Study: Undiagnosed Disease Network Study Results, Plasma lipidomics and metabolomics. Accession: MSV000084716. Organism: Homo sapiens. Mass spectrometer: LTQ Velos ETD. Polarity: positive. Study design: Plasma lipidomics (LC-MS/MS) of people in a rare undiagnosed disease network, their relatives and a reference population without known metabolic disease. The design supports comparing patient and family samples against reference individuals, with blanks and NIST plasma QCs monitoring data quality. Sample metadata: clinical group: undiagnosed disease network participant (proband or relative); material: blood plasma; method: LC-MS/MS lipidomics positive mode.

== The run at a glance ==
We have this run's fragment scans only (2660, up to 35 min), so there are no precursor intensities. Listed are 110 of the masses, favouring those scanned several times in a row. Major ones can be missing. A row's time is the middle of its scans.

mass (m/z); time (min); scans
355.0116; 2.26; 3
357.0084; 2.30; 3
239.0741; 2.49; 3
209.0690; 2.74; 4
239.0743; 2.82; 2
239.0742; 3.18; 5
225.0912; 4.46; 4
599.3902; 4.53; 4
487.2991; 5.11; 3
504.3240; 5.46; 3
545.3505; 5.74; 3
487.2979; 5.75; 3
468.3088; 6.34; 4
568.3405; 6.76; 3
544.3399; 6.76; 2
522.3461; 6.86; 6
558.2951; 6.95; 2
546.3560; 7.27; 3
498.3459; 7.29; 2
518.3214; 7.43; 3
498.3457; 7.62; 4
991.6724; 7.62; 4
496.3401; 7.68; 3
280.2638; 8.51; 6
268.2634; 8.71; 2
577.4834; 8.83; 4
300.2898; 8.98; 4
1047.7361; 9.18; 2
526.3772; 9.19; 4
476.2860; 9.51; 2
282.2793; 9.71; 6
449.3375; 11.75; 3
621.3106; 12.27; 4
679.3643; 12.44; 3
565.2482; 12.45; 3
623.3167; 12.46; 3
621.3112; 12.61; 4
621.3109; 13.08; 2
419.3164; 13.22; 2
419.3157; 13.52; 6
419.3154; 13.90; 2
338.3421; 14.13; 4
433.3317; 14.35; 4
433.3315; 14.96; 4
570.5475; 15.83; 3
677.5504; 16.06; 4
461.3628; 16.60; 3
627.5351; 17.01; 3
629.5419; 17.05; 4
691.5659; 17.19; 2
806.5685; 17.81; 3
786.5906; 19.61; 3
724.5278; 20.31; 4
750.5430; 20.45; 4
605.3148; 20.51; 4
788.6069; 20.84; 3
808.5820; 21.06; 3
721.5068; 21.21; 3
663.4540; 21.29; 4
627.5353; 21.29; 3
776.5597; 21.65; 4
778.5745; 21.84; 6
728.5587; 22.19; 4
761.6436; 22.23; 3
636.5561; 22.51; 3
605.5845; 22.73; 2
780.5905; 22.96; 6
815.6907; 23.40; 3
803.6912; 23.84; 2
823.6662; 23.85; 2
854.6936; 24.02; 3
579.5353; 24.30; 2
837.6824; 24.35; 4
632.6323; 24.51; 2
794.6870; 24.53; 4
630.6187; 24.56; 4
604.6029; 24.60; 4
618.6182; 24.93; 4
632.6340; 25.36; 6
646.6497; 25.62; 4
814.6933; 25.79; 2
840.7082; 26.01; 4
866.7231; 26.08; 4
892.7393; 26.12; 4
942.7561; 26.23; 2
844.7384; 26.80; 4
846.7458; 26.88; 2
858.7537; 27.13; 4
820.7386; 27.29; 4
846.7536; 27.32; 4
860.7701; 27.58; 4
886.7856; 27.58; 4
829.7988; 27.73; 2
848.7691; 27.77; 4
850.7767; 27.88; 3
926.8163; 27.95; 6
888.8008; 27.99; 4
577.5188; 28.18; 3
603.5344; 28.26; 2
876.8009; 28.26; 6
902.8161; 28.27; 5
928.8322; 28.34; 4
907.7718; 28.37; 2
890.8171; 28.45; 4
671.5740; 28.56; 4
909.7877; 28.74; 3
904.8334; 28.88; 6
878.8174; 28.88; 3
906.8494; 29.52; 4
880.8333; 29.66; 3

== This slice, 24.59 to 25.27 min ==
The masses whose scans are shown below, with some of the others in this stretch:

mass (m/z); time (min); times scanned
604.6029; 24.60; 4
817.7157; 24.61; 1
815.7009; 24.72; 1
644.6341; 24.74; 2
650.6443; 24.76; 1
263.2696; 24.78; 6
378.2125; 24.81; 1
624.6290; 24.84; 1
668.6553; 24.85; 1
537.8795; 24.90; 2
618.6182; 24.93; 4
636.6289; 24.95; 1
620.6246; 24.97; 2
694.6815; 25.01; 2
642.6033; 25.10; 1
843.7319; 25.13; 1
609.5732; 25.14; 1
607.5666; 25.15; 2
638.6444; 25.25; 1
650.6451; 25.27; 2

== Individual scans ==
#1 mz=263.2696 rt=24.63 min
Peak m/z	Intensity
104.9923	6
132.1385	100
Tentative composition C14H35N2O2+. (p = 0.74).
Annotated peaks:
  132.1385 C7H18NO+

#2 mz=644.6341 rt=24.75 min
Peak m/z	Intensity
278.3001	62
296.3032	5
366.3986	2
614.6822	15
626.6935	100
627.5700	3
Composition C43H82NO2+; not identified further. A better scan would help confirm this. Much of the strong signal is not assigned to this ion.

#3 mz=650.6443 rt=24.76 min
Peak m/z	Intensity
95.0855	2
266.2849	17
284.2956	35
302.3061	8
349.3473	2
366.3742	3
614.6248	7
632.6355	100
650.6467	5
A weak lead: Cer 42:1;O2, C42H83NO3, [M+H]+. (p = 0.67).
Annotated peaks:
  266.2849 C18H36N+
  284.2956 C18H38NO+
  302.3061 C18H40NO2+
  614.6248 C42H80NO+
  632.6355 C42H82NO2+
  650.6467 precursor

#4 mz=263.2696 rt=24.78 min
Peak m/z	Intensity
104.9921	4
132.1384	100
Tentative composition C14H35N2O2+. (p = 0.74).
Annotated peaks:
  132.1384 C7H18NO+

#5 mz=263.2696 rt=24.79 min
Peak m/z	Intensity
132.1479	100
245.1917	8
Tentative composition C14H35N2O2+. A better scan would help confirm this. Much of the strong signal is not assigned to this ion.

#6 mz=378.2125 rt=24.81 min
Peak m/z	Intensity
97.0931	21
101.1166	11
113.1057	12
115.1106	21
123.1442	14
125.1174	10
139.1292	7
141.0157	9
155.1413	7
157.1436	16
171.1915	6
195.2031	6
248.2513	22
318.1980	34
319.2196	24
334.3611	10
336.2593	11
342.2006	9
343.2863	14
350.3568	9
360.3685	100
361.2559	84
Tentative composition C17H32NO8+. A better scan would help confirm this.

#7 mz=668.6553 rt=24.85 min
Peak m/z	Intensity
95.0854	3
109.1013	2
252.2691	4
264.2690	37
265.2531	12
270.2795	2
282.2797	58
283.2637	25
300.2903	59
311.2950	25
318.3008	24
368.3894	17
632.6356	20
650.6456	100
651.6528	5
Likely the lipid Cer 42:0;O3 (C42H85NO4, [M+H]+). (p = 0.71).
Annotated peaks:
  252.2691 C17H34N+
  264.2690 C18H34N+
  265.2531 C18H33O+
  282.2797 C18H36NO+
  283.2637 C18H35O2+
  300.2903 C18H38NO2+
  311.2950 C20H39O2+
  318.3008 C18H40NO3+
  368.3894 C24H50NO+
  632.6356 C42H82NO2+
  650.6456 C42H84NO3+

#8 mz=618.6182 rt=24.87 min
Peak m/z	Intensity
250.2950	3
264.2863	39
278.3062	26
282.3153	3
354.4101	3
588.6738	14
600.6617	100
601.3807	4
Likely inorganic or metal-containing ion. (p = 0.80)

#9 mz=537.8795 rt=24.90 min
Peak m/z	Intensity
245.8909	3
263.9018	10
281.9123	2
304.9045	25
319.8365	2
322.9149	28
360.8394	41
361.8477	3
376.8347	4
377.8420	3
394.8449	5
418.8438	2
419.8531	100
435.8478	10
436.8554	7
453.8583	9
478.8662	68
Likely inorganic or metal-containing ion. (p = 0.80)

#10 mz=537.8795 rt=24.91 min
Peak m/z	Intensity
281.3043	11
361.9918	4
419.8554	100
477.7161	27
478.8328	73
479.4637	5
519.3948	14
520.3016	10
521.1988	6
Likely inorganic or metal-containing ion. A better scan would help confirm this. (p = 0.78)

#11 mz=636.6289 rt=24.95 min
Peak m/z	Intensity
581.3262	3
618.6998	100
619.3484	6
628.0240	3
Tentative composition C41H82NO3+. Much of the strong signal is not assigned to this ion.

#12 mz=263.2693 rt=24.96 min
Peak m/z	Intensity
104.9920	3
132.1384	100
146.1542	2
Tentative composition C14H35N2O2+. (p = 0.74).
Annotated peaks:
  132.1384 C7H18NO+

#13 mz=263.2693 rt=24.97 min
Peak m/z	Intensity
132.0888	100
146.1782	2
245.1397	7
Tentative composition C14H35N2O2+. A better scan would help confirm this.

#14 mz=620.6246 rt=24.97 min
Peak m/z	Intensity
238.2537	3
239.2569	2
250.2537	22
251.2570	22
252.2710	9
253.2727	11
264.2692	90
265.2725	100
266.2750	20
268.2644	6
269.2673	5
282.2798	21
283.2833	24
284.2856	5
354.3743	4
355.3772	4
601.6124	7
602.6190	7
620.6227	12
Tentative composition C41H80NO2+. The selected precursor is its M+2 isotope peak.

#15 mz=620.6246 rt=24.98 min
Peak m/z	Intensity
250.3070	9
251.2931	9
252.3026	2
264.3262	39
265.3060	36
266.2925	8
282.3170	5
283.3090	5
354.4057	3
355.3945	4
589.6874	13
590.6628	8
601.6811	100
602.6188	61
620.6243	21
Tentative composition C41H80NO2+. The selected precursor is its M+2 isotope peak.

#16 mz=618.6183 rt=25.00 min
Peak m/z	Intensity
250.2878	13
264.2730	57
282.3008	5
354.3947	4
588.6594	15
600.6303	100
Composition C41H80NO2+; not identified further. A better scan would help confirm this. Much of the strong signal is not assigned to this ion.

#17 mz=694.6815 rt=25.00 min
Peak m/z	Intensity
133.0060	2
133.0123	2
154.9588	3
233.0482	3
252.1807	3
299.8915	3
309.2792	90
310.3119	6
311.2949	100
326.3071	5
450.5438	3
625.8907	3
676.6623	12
Tentative formulas, best first: C43H88N3O3+ 0.56. Top candidate: [M+H]+ of C43H87N3O3. If C43H88N3O3+: peaks explained: 311.2949 C20H39O2+, 310.3119 C20H40NO+, 309.2792 C20H37O2+. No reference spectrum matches.

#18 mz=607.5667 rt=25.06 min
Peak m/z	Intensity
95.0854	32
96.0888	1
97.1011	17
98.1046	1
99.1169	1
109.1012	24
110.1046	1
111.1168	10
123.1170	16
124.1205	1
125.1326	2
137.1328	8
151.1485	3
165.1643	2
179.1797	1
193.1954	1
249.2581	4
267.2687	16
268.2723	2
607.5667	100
Composition C39H75O4+; not identified further. (p = 1.00). Class: Glycerolipids.
Annotated peaks:
  95.0854 C7H11+
  97.1011 C7H13+
  109.1012 C8H13+
  111.1168 C8H15+
  123.1170 C9H15+
  125.1326 C9H17+
  137.1328 C10H17+
  151.1485 C11H19+
  165.1643 C12H21+
  249.2581 C18H33+
  267.2687 C18H35O+
  607.5667 precursor

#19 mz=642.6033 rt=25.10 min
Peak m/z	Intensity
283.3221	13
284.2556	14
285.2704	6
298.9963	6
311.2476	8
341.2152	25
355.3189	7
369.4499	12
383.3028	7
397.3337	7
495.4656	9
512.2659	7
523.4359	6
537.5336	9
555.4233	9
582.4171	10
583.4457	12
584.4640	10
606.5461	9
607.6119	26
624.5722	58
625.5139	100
Tentative composition C39H80NO5+.

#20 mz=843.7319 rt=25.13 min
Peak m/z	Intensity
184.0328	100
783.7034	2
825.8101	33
Tentative composition C49H100N2O6P+. A better scan would help confirm this.

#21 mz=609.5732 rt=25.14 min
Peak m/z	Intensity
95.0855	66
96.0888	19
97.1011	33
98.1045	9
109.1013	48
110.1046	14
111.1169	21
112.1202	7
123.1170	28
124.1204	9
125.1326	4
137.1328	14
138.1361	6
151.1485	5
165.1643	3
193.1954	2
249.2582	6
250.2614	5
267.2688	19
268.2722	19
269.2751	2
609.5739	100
Tentative composition C39H75O4+. The selected precursor is its M+2 isotope peak. (p = 0.66)

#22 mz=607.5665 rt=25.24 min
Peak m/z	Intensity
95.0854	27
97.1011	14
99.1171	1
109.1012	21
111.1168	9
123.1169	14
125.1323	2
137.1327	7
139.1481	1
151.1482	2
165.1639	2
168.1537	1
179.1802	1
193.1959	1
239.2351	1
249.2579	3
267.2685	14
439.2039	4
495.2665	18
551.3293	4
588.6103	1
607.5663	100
Ion C39H75O4+, likely [M+H-H2O]+ of C39H76O5; structure open. (p = 0.76). Class: Glycerolipids.
Annotated peaks:
  95.0854 C7H11+
  97.1011 C7H13+
  109.1012 C8H13+
  111.1168 C8H15+
  123.1169 C9H15+
  125.1323 C9H17+
  137.1327 C10H17+
  151.1482 C11H19+
  165.1639 C12H21+
  193.1959 C14H25+
  249.2579 C18H33+
  267.2685 C18H35O+
  607.5663 precursor

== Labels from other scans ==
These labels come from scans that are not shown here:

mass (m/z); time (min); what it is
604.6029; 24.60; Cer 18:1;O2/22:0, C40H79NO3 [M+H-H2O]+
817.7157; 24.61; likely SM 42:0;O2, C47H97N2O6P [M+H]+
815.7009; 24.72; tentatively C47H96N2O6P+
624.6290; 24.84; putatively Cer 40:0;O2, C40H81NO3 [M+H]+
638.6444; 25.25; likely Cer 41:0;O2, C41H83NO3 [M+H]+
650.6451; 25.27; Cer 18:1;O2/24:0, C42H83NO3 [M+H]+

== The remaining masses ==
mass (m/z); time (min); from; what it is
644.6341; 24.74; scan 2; probably C43H82NO2+ (the spectrum may be mixed)
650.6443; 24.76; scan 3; tentatively Cer 42:1;O2, C42H83NO3 [M+H]+
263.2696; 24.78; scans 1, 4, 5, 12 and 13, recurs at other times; tentatively C14H35N2O2+ (perhaps background, or a peak's tail)
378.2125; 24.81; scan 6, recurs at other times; tentatively C17H32NO8+ (perhaps background, or a peak's tail)
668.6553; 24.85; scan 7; likely Cer 42:0;O3, C42H85NO4 [M+H]+
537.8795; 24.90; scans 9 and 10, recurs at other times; probably an inorganic or metal-containing ion (perhaps background, or a peak's tail)
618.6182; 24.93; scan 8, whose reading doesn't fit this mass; not assigned
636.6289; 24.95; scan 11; tentatively C41H82NO3+ (the spectrum may be mixed)
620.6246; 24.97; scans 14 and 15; perhaps an isotope peak of C41H80NO2+
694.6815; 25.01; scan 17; not assigned
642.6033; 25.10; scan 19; tentatively C39H80NO5+
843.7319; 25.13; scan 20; tentatively C49H100N2O6P+
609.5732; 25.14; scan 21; perhaps an isotope peak of C39H75O4+
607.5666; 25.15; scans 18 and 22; probably C39H76O5 [M+H-H2O]+